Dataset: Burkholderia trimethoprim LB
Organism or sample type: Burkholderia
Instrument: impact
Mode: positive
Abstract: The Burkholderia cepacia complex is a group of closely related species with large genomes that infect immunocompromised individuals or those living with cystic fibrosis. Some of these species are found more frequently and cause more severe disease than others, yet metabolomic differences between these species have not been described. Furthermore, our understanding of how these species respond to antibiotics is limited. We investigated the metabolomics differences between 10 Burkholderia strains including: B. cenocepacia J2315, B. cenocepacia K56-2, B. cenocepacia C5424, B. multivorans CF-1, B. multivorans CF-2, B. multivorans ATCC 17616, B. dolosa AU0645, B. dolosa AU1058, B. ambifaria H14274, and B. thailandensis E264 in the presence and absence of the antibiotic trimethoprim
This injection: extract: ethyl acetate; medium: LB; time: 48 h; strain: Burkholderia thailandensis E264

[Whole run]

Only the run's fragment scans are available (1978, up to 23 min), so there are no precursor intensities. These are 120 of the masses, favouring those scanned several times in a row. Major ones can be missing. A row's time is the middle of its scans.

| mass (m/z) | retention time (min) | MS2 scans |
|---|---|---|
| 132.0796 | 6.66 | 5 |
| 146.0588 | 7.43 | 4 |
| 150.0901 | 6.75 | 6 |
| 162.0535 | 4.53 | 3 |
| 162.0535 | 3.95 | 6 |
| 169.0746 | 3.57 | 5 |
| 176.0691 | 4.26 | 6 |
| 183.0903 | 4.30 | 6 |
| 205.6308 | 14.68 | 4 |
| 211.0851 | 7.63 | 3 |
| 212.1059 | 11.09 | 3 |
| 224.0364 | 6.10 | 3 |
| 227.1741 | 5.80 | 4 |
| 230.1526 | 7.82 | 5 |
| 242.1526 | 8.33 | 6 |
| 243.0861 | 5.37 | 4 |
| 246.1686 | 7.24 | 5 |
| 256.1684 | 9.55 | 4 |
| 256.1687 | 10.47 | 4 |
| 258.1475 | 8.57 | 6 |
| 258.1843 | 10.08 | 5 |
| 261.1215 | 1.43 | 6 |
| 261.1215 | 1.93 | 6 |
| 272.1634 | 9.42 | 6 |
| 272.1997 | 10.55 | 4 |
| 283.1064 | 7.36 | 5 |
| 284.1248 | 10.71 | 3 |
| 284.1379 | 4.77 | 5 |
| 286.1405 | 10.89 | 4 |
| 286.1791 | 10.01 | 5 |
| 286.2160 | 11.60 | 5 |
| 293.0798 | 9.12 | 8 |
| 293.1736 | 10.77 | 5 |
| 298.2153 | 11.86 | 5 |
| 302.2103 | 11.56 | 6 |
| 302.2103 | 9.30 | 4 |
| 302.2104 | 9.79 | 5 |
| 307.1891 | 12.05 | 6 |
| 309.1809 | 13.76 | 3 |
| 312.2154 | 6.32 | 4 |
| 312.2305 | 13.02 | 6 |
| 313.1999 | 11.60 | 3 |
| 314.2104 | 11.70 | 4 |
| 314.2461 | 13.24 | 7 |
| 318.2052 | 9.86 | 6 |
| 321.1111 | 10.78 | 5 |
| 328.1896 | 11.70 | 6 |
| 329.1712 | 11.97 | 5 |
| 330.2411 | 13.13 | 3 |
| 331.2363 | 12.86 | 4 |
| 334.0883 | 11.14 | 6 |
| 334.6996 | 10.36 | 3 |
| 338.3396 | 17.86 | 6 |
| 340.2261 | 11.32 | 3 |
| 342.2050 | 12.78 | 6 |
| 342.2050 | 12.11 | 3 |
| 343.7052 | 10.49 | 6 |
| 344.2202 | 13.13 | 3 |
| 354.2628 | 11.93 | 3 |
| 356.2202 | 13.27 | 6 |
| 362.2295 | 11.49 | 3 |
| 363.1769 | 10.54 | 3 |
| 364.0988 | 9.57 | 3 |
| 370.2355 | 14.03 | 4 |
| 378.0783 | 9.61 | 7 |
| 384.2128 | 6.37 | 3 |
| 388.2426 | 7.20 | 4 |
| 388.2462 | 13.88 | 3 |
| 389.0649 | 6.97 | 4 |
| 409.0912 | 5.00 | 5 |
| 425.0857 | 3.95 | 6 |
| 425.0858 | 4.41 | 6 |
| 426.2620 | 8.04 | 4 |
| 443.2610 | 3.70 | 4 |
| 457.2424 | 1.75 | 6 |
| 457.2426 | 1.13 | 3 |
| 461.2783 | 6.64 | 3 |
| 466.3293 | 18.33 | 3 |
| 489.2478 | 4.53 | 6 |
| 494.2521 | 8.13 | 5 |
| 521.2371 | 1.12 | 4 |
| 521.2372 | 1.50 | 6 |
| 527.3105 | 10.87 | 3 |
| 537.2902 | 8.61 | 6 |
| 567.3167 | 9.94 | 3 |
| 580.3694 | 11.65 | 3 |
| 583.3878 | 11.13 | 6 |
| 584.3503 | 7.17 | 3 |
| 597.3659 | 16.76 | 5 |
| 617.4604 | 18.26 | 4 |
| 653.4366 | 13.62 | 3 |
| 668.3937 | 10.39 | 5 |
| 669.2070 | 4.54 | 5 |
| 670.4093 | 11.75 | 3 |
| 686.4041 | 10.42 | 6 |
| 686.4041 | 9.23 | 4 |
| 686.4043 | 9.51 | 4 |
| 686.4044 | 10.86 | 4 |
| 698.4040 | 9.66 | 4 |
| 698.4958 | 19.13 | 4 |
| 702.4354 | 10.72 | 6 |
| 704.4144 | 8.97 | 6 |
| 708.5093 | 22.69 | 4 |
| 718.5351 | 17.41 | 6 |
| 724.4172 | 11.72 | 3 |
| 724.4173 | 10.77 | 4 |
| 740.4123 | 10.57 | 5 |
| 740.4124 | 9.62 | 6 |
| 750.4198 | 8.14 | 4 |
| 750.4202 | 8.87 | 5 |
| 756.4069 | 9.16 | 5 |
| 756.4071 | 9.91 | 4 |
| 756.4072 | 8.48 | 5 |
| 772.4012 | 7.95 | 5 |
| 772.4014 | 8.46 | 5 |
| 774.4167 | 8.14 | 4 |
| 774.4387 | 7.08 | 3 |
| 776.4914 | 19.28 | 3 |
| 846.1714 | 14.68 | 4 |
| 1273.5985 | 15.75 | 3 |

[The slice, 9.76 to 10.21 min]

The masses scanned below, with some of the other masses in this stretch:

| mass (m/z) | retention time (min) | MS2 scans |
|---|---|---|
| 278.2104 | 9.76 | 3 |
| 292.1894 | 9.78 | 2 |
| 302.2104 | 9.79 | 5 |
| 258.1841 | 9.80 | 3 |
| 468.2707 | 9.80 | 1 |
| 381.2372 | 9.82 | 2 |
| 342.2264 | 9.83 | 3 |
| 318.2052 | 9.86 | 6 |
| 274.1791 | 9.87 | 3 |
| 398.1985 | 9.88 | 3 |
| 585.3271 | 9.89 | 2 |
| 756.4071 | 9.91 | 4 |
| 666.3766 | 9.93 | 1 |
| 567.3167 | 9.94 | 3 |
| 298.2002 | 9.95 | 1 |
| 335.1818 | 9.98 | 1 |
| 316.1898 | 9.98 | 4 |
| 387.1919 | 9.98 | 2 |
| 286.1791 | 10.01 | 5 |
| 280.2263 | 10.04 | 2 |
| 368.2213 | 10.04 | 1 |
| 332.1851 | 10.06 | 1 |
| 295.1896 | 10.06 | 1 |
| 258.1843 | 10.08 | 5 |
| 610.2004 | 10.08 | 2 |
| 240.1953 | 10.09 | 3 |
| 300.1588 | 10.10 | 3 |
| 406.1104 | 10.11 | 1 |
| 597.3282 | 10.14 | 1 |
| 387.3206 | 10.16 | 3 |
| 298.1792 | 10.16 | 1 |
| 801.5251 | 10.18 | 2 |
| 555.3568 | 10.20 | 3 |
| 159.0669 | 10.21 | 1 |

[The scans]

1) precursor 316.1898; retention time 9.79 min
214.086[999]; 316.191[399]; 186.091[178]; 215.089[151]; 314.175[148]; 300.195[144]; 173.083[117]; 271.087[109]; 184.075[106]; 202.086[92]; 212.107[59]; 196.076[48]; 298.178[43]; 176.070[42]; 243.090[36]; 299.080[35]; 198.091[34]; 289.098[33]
C19H26NO3+; most likely C19H25NO3 as [M+H]+. No structure assigned.
Peak formulas, by exact mass: m/z 316.191 C19H26NO3+ precursor | m/z 298.178 C19H24NO2+ loss of H2O | m/z 214.086 C13H12NO2+ loss of C6H14O | m/z 212.107 C14H14NO+ loss of C5H12O2 | m/z 202.086 C12H12NO2+ loss of C7H14O | m/z 186.091 C12H12NO+ loss of C7H14O2 | m/z 184.075 C12H10NO+ loss of C7H16O2 | m/z 176.070 C10H10NO2+ loss of C9H16O | m/z 173.083 C11H11NO+•

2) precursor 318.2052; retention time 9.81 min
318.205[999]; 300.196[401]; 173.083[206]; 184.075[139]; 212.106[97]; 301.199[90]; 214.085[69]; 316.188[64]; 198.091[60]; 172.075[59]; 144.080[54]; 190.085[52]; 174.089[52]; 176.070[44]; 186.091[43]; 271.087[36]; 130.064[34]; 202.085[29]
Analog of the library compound (CCCCCCC=CCc1c(C)c(O)c2ccccc2[n+]1[O-]); mass difference +18.0106, +H2O. That gives C19H28NO3+. Treat the relationship as a lead only.
Peak formulas, by exact mass: m/z 318.205 C19H28NO3+ precursor | m/z 300.196 C19H26NO2+ loss of H2O | m/z 202.085 C12H12NO2+ loss of C7H16O | m/z 190.085 C11H12NO2+ loss of C8H16O | m/z 186.091 C12H12NO+ loss of C7H16O2 | m/z 176.070 C10H10NO2+ loss of C9H18O | m/z 173.083 C11H11NO+• | m/z 172.075 C11H10NO+ loss of C8H18O2 | m/z 144.080 C10H10N+ loss of C9H18O3 | m/z 130.064 C9H8N+ loss of C10H20O3

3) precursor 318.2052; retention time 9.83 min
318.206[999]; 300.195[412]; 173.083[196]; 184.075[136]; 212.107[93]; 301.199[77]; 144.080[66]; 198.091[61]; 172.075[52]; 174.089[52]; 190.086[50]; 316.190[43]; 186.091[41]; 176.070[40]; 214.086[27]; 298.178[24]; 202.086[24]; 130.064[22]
Level 3: related to the [M+H]+ ion of a known compound, CCCCCCC=CCc1c(C)c(O)c2ccccc2[n+]1[O-], with +H2O (+18.0106 Da). That gives C19H28NO3+. The link is tentative.
Peak formulas, by exact mass: m/z 318.206 C19H28NO3+ precursor | m/z 300.195 C19H26NO2+ loss of H2O | m/z 202.086 C12H12NO2+ loss of C7H16O | m/z 190.086 C11H12NO2+ loss of C8H16O | m/z 186.091 C12H12NO+ loss of C7H16O2 | m/z 176.070 C10H10NO2+ loss of C9H18O | m/z 173.083 C11H11NO+• | m/z 172.075 C11H10NO+ loss of C8H18O2 | m/z 144.080 C10H10N+ loss of C9H18O3 | m/z 130.064 C9H8N+ loss of C10H20O3

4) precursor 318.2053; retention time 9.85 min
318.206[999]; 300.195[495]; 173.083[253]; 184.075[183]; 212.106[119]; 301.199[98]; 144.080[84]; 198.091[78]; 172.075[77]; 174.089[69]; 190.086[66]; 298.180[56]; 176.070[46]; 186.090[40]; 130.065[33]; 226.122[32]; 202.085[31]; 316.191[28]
Level 4: C19H28NO3+.
Peak formulas, by exact mass: m/z 318.206 C19H28NO3+ precursor | m/z 300.195 C19H26NO2+ loss of H2O | m/z 202.085 C12H12NO2+ loss of C7H16O | m/z 190.086 C11H12NO2+ loss of C8H16O | m/z 186.090 C12H12NO+ loss of C7H16O2 | m/z 176.070 C10H10NO2+ loss of C9H18O | m/z 173.083 C11H11NO+• | m/z 172.075 C11H10NO+ loss of C8H18O2 | m/z 144.080 C10H10N+ loss of C9H18O3 | m/z 130.065 C9H8N+ loss of C10H20O3

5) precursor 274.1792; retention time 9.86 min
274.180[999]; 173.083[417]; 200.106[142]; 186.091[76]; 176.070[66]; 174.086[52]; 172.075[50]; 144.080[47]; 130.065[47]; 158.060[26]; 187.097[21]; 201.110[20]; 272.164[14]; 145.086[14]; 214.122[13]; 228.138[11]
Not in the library, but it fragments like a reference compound (CCCCCCCCCc1c(C)c(O)c2ccccc2[n+]1[O-]) offset by -28.0313 = -C2H4. That gives C17H23NO2 ([M+H]+).
Peak formulas, by exact mass: m/z 274.180 C17H24NO2+ precursor | m/z 228.138 C15H18NO+ loss of C2H6O | m/z 214.122 C14H16NO+ loss of C3H8O | m/z 200.106 C13H14NO+ loss of C4H10O | m/z 186.091 C12H12NO+ loss of C5H12O | m/z 176.070 C10H10NO2+ loss of C7H14 | m/z 173.083 C11H11NO+• | m/z 172.075 C11H10NO+ loss of C6H14O | m/z 158.060 C10H8NO+ loss of C7H16O | m/z 144.080 C10H10N+ loss of C7H14O2 | m/z 130.065 C9H8N+ loss of C8H16O2

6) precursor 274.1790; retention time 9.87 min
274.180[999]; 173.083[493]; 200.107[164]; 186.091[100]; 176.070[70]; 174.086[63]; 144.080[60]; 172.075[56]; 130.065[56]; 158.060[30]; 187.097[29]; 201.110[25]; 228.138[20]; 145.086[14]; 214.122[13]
Level 3: related to the [M+H]+ ion of a known compound, CCCCCCCCCc1c(C)c(O)c2ccccc2[n+]1[O-], with -C2H4 (-28.0313 Da). So [M+H]+ of C17H23NO2. The link is tentative.
Peak formulas, by exact mass: m/z 274.180 C17H24NO2+ precursor | m/z 228.138 C15H18NO+ loss of C2H6O | m/z 214.122 C14H16NO+ loss of C3H8O | m/z 200.107 C13H14NO+ loss of C4H10O | m/z 186.091 C12H12NO+ loss of C5H12O | m/z 176.070 C10H10NO2+ loss of C7H14 | m/z 173.083 C11H11NO+• | m/z 172.075 C11H10NO+ loss of C6H14O | m/z 158.060 C10H8NO+ loss of C7H16O | m/z 144.080 C10H10N+ loss of C7H14O2 | m/z 130.065 C9H8N+ loss of C8H16O2

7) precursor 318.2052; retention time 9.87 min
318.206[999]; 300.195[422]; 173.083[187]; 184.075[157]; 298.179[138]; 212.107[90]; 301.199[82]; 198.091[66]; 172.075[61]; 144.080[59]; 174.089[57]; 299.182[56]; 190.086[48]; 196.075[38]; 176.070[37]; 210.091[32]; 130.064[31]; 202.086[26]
Mass differences fit H2O to 300.195. Formula candidates: C19H28NO3+, score 0.92. Top candidate: [M+H]+ of C19H27NO3. If C19H28NO3+: fragment formulas: 300.195 C19H26NO2+, 202.086 C12H12NO2+, 190.086 C11H12NO2+, 176.070 C10H10NO2+, 172.075 C11H10NO+, 144.080 C10H10N+, 130.064 C9H8N+.

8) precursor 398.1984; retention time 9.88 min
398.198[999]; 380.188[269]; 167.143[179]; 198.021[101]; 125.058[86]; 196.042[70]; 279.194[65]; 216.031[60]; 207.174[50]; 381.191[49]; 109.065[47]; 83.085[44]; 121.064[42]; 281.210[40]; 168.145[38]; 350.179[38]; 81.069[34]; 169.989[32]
Mass differences fit H2O to 380.188. Formula candidates: C20H32NO5S+, score 0.52. If C20H32NO5S+: assigned product ions: 380.188 C20H30NO4S+, 350.179 C19H28NO3S+, 281.210 C17H29O3+, 279.194 C17H27O3+, 216.031 C8H10NO4S+, 207.174 C14H23O+, 198.021 C8H8NO3S+, 196.042 C9H10NO2S+, 169.989 C6H4NO3S+, 167.143 C11H19O+, 125.058 C7H9O2+, 121.064 C8H9O+, 109.065 C7H9O+, 83.085 C6H11+, 81.069 C6H9+.

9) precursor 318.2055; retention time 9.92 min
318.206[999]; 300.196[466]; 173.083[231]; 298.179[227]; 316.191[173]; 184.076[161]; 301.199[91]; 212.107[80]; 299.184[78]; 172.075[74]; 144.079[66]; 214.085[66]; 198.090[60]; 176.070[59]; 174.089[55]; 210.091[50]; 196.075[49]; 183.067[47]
Formula only (level 4): ion C19H28NO3+; adduct uncertain.
Peak formulas, by exact mass: m/z 318.206 C19H28NO3+ precursor | m/z 300.196 C19H26NO2+ loss of H2O | m/z 176.070 C10H10NO2+ loss of C9H18O | m/z 174.089 C11H12NO+ loss of C8H16O2 | m/z 173.083 C11H11NO+• | m/z 172.075 C11H10NO+ loss of C8H18O2 | m/z 144.079 C10H10N+ loss of C9H18O3

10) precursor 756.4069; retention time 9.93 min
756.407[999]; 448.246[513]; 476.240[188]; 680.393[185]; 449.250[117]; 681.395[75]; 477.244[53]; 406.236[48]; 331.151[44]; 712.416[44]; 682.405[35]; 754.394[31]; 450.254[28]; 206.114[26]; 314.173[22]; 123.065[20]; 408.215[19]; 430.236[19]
Formula candidates: C45H58NO9+, score 0.10.

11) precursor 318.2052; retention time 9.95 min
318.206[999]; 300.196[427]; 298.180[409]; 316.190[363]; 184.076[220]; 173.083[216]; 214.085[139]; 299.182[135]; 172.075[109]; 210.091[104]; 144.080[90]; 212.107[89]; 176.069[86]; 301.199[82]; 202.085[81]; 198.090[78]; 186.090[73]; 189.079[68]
The ion is best explained as C19H28NO3+.
Peak formulas, by exact mass: m/z 318.206 C19H28NO3+ precursor | m/z 300.196 C19H26NO2+ loss of H2O | m/z 202.085 C12H12NO2+ loss of C7H16O | m/z 189.079 C11H11NO2+• | m/z 186.090 C12H12NO+ loss of C7H16O2 | m/z 176.069 C10H10NO2+ loss of C9H18O | m/z 173.083 C11H11NO+• | m/z 172.075 C11H10NO+ loss of C8H18O2 | m/z 144.080 C10H10N+ loss of C9H18O3

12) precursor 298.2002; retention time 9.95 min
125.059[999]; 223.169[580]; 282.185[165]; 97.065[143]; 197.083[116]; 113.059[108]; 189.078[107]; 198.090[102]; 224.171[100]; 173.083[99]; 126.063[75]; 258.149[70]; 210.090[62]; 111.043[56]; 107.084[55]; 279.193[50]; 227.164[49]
Ion formula C16H28NO4+; adduct and structure open.
Peak formulas, by exact mass: m/z 227.164 C13H23O3+ loss of C3H5NO | m/z 223.169 C14H23O2+ loss of C2H5NO2 | m/z 125.059 C7H9O2+ loss of C9H19NO2 | m/z 113.059 C6H9O2+ loss of C10H19NO2 | m/z 111.043 C6H7O2+ loss of C10H21NO2 | m/z 107.084 C8H11+ loss of C8H17NO4 | m/z 97.065 C6H9O+

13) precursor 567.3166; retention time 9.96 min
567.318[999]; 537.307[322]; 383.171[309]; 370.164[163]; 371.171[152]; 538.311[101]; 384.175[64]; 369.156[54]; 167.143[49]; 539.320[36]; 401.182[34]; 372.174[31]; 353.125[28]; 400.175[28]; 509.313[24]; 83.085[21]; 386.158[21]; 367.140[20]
Mass differences fit CO to 539.320, CH2O to 537.307. Fragments with one fitting formula: 167.143 C11H19O+, 83.085 C6H11+. Formula candidates: C27H53O8P2+, score 0.35.

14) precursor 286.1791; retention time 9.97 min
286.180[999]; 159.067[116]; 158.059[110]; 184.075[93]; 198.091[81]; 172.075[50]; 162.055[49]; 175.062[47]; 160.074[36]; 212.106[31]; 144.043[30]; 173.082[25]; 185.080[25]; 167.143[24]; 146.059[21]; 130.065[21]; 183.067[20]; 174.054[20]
[M+H]+ of C18H23NO2; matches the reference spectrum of c1cccc2c1c(O)c(C)c(CC=CCCCCC)[n+]2[O-].
Peak formulas, by exact mass: m/z 286.180 C18H24NO2+ precursor | m/z 212.106 C14H14NO+ loss of C4H10O | m/z 198.091 C13H12NO+ loss of C5H12O | m/z 184.075 C12H10NO+ loss of C6H14O | m/z 183.067 C12H9NO+• | m/z 175.062 C10H9NO2+• | m/z 174.054 C10H8NO2+ loss of C8H16 | m/z 173.082 C11H11NO+• | m/z 172.075 C11H10NO+ loss of C7H14O | m/z 162.055 C9H8NO2+ loss of C9H16 | m/z 160.074 C10H10NO+ loss of C8H14O | m/z 159.067 C10H9NO+• | m/z 158.059 C10H8NO+ loss of C8H16O | m/z 146.059 C9H8NO+ loss of C9H16O | m/z 144.043 C9H6NO+ loss of C9H18O | m/z 130.065 C9H8N+ loss of C9H16O2

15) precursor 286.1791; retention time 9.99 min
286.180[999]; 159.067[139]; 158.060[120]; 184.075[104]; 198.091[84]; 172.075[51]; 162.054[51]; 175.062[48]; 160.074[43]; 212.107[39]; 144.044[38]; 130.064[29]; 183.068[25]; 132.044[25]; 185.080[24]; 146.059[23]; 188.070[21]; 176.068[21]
[M+H]+ of C18H23NO2; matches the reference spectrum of CCCCCC=CCc1c(C)c(O)c2ccccc2[n+]1[O-].
Peak formulas, by exact mass: m/z 286.180 C18H24NO2+ precursor | m/z 212.107 C14H14NO+ loss of C4H10O | m/z 198.091 C13H12NO+ loss of C5H12O | m/z 188.070 C11H10NO2+ loss of C7H14 | m/z 184.075 C12H10NO+ loss of C6H14O | m/z 183.068 C12H9NO+• | m/z 175.062 C10H9NO2+• | m/z 172.075 C11H10NO+ loss of C7H14O | m/z 162.054 C9H8NO2+ loss of C9H16 | m/z 160.074 C10H10NO+ loss of C8H14O | m/z 159.067 C10H9NO+• | m/z 158.060 C10H8NO+ loss of C8H16O | m/z 146.059 C9H8NO+ loss of C9H16O | m/z 144.044 C9H6NO+ loss of C9H18O | m/z 132.044 C8H6NO+ loss of C10H18O | m/z 130.064 C9H8N+ loss of C9H16O2

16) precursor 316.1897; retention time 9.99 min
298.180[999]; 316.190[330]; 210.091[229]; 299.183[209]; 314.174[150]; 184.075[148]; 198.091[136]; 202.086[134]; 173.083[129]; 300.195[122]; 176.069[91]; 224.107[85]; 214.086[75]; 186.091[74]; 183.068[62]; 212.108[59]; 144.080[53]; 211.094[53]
C19H26NO3+; most likely C19H25NO3 as [M+H]+. No structure assigned.
Peak formulas, by exact mass: m/z 316.190 C19H26NO3+ precursor | m/z 298.180 C19H24NO2+ loss of H2O | m/z 214.086 C13H12NO2+ loss of C6H14O | m/z 202.086 C12H12NO2+ loss of C7H14O | m/z 198.091 C13H12NO+ loss of C6H14O2 | m/z 186.091 C12H12NO+ loss of C7H14O2 | m/z 184.075 C12H10NO+ loss of C7H16O2 | m/z 176.069 C10H10NO2+ loss of C9H16O | m/z 173.083 C11H11NO+• | m/z 144.080 C10H10N+ loss of C9H16O3

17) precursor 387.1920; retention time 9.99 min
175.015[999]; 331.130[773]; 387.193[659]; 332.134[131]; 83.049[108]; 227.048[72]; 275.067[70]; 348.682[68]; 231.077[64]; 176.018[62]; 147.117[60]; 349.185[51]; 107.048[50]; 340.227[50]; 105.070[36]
Ion formula probably C19H32O6P+.
Structure candidates for C19H31O6P [M+H]+, most likely first: CC(C)(C)c1ccc(OP2(=O)OCC(CO)(CO)CO2)c(C(C)(C)C)c1 (in silico) (0.18) | something else (0.82)
Peak formulas, by exact mass: m/z 387.193 C19H32O6P+ precursor | m/z 331.130 C15H24O6P+ loss of C4H8 | m/z 275.067 C11H16O6P+ loss of C8H16 | m/z 231.077 C10H16O4P+ loss of C9H16O2 | m/z 175.015 C6H8O4P+ | m/z 107.048 C7H7O+ | m/z 83.049 C5H7O+

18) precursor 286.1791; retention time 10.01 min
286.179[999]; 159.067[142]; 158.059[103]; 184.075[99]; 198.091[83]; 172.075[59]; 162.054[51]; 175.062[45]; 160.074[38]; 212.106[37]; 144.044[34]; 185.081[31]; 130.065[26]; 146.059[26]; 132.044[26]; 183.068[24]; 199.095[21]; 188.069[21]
[M+H]+ of C18H23NO2; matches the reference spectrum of CCCCCC=CCc1c(C)c(O)c2ccccc2[n+]1[O-].
Peak formulas, by exact mass: m/z 286.179 C18H24NO2+ precursor | m/z 212.106 C14H14NO+ loss of C4H10O | m/z 198.091 C13H12NO+ loss of C5H12O | m/z 188.069 C11H10NO2+ loss of C7H14 | m/z 184.075 C12H10NO+ loss of C6H14O | m/z 183.068 C12H9NO+• | m/z 175.062 C10H9NO2+• | m/z 172.075 C11H10NO+ loss of C7H14O | m/z 162.054 C9H8NO2+ loss of C9H16 | m/z 160.074 C10H10NO+ loss of C8H14O | m/z 159.067 C10H9NO+• | m/z 158.059 C10H8NO+ loss of C8H16O | m/z 146.059 C9H8NO+ loss of C9H16O | m/z 144.044 C9H6NO+ loss of C9H18O | m/z 132.044 C8H6NO+ loss of C10H18O | m/z 130.065 C9H8N+ loss of C9H16O2

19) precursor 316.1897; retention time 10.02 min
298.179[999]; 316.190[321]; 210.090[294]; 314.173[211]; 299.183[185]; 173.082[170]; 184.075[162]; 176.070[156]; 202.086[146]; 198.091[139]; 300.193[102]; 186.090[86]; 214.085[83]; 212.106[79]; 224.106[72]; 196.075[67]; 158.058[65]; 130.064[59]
C19H26NO3+; most likely C19H25NO3 as [M+H]+. No structure assigned.
Peak formulas, by exact mass: m/z 316.190 C19H26NO3+ precursor | m/z 298.179 C19H24NO2+ loss of H2O | m/z 214.085 C13H12NO2+ loss of C6H14O | m/z 212.106 C14H14NO+ loss of C5H12O2 | m/z 202.086 C12H12NO2+ loss of C7H14O | m/z 198.091 C13H12NO+ loss of C6H14O2 | m/z 186.090 C12H12NO+ loss of C7H14O2 | m/z 184.075 C12H10NO+ loss of C7H16O2 | m/z 176.070 C10H10NO2+ loss of C9H16O | m/z 173.082 C11H11NO+• | m/z 158.058 C10H8NO+ loss of C9H18O2 | m/z 130.064 C9H8N+ loss of C10H18O3

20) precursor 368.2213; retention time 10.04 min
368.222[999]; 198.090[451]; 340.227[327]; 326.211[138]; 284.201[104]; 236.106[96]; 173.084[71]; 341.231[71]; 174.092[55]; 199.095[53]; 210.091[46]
Mass differences fit CO to 340.227, C2H2O to 326.211. Formula candidates: C23H30NO3+, score 0.62. Top candidate: [M+H]+ of C23H29NO3. If C23H30NO3+: fragments: 340.227 C22H30NO2+, 326.211 C21H28NO2+, 284.201 C19H26NO+, 236.106 C16H14NO+, 210.091 C14H12NO+, 198.090 C13H12NO+.

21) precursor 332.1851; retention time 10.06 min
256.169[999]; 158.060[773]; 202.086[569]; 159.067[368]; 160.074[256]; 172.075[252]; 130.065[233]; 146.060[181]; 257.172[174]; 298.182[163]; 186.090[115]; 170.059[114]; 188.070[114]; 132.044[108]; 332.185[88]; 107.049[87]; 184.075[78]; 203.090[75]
Formula candidates: C19H26NO4+, score 0.54. If C19H26NO4+: fragments: 256.169 C17H22NO+, 202.086 C12H12NO2+, 188.070 C11H10NO2+, 186.090 C12H12NO+, 172.075 C11H10NO+, 170.059 C11H8NO+, 160.074 C10H10NO+, 158.060 C10H8NO+, 107.049 C7H7O+.

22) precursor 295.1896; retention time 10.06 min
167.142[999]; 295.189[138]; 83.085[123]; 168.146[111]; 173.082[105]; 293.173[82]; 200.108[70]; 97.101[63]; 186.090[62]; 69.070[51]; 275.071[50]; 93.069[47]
Ion formula probably C17H27O4+.
Peak formulas, by exact mass: m/z 295.189 C17H27O4+ precursor | m/z 167.142 C11H19O+ loss of C6H8O3 | m/z 97.101 C7H13+ loss of C10H14O4 | m/z 93.069 C7H9+ | m/z 83.085 C6H11+ | m/z 69.070 C5H9+

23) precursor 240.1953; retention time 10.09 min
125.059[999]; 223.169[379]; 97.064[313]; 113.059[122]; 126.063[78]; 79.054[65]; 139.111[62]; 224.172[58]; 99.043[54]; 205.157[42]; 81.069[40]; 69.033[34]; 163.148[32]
Ion formula probably C14H26NO2+.
Peak formulas, by exact mass: m/z 223.169 C14H23O2+ loss of NH3 | m/z 205.157 C14H21O+ loss of H2O + NH3 | m/z 139.111 C9H15O+ loss of C5H11NO | m/z 125.059 C7H9O2+ loss of C7H17N | m/z 113.059 C6H9O2+ loss of C8H17N | m/z 99.043 C5H7O2+ loss of C9H19N | m/z 97.064 C6H9O+ loss of C8H17NO | m/z 79.054 C6H7+ loss of C8H19NO2

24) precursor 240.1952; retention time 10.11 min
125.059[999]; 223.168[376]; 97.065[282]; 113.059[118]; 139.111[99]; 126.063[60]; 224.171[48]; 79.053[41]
Ion formula probably C14H26NO2+.
Peak formulas, by exact mass: m/z 223.168 C14H23O2+ loss of NH3 | m/z 139.111 C9H15O+ loss of C5H11NO | m/z 125.059 C7H9O2+ loss of C7H17N | m/z 113.059 C6H9O2+ loss of C8H17N | m/z 97.065 C6H9O+ loss of C8H17NO | m/z 79.053 C6H7+ loss of C8H19NO2

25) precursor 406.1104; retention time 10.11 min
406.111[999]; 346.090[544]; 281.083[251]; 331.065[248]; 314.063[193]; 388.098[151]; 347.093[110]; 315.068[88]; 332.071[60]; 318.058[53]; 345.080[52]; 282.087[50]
Ion C19H19F2N3O3P+; neutral C19H18F2N3O3P, RDBE 12; structure open.
Peak formulas, by exact mass: m/z 406.111 C19H19F2N3O3P+ precursor | m/z 345.080 C17H15FN2O3P+ loss of C2H4FN

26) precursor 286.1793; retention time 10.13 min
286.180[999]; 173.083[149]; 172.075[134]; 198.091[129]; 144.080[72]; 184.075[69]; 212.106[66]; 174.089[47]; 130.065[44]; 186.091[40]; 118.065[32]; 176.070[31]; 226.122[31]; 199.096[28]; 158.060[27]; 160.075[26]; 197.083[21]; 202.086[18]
The ion is best explained as C18H24NO2+.
Peak formulas, by exact mass: m/z 286.180 C18H24NO2+ precursor | m/z 226.122 C15H16NO+ loss of C3H8O | m/z 212.106 C14H14NO+ loss of C4H10O | m/z 202.086 C12H12NO2+ loss of C6H12 | m/z 198.091 C13H12NO+ loss of C5H12O | m/z 197.083 C13H11NO+• | m/z 186.091 C12H12NO+ loss of C6H12O | m/z 184.075 C12H10NO+ loss of C6H14O | m/z 176.070 C10H10NO2+ loss of C8H14 | m/z 174.089 C11H12NO+ loss of C7H12O | m/z 173.083 C11H11NO+• | m/z 172.075 C11H10NO+ loss of C7H14O | m/z 160.075 C10H10NO+ loss of C8H14O | m/z 158.060 C10H8NO+ loss of C8H16O | m/z 144.080 C10H10N+ loss of C8H14O2 | m/z 130.065 C9H8N+ loss of C9H16O2 | m/z 118.065 C8H8N+ loss of C10H16O2

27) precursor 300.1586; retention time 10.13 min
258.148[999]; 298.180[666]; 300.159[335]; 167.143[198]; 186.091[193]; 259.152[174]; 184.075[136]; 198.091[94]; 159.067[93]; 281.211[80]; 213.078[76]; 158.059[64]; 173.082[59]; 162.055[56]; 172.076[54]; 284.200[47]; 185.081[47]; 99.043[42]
C18H22NO3+; most likely C18H21NO3 as [M+H]+. No structure assigned.
Peak formulas, by exact mass: m/z 300.159 C18H22NO3+ precursor | m/z 258.148 C16H20NO2+ loss of C2H2O | m/z 198.091 C13H12NO+ loss of C5H10O2 | m/z 186.091 C12H12NO+ loss of C6H10O2 | m/z 184.075 C12H10NO+ loss of C6H12O2 | m/z 172.076 C11H10NO+ loss of C7H12O2 | m/z 162.055 C9H8NO2+ loss of C9H14O | m/z 158.059 C10H8NO+ loss of C8H14O2 | m/z 99.043 C5H7O2+

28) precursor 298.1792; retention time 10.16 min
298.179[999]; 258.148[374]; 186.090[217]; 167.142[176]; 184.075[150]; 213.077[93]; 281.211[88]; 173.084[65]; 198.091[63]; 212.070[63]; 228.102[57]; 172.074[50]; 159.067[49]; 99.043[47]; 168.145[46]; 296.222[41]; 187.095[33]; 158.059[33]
Formula candidates: C19H24NO2+, score 0.80. Top candidate: [M+H]+ of C19H23NO2. If C19H24NO2+: fragments: 258.148 C16H20NO2+, 228.102 C14H14NO2+, 212.070 C13H10NO2+, 198.091 C13H12NO+, 186.090 C12H12NO+, 184.075 C12H10NO+, 172.074 C11H10NO+, 167.142 C11H19O+, 158.059 C10H8NO+, 99.043 C5H7O2+.

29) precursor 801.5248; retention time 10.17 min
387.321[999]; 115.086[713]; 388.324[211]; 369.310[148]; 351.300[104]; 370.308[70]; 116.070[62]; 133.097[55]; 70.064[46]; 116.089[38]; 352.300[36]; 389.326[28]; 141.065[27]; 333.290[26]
Fragments with one fitting formula: 116.070 C5H10NO2+, 115.086 C5H11N2O+.

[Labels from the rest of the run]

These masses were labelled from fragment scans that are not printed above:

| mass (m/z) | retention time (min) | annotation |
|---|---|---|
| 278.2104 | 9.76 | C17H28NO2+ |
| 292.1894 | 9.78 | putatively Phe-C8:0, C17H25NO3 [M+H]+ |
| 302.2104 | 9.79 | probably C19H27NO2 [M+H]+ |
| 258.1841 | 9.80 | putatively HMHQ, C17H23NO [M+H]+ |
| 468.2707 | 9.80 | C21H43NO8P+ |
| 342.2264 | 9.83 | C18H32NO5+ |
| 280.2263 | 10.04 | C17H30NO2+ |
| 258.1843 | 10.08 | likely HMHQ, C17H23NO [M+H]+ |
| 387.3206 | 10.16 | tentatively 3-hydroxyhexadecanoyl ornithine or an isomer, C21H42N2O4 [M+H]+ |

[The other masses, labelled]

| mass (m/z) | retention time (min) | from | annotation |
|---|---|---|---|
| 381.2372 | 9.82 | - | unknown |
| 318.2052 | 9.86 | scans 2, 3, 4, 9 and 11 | C19H28NO3+ |
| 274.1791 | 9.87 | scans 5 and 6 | probably C17H23NO2 [M+H]+ |
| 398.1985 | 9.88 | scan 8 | unknown |
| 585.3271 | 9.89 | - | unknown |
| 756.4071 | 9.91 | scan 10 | unknown |
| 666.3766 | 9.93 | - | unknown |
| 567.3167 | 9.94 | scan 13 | unknown |
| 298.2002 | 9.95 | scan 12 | C16H28NO4+ |
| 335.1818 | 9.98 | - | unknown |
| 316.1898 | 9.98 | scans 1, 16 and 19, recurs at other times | probably C19H25NO3 [M+H]+ (perhaps background, or a peak's tail) |
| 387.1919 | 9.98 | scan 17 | tentatively C19H32O6P+ |
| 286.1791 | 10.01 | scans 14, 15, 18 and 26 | putatively CCCCCC=CCc1c(C)c(O)c2ccccc2[n+]1[O-], C18H23NO2 [M+H]+ |
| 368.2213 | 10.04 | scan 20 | unknown |
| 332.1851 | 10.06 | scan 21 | unknown |
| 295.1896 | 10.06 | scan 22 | tentatively C17H27O4+ |
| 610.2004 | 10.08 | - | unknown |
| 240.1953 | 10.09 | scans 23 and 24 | tentatively C14H26NO2+ |
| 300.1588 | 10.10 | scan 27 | probably C18H21NO3 [M+H]+ |
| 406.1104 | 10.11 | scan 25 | C19H19F2N3O3P+ |
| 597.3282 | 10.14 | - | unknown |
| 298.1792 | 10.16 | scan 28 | unknown |
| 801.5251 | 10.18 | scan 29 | unknown |
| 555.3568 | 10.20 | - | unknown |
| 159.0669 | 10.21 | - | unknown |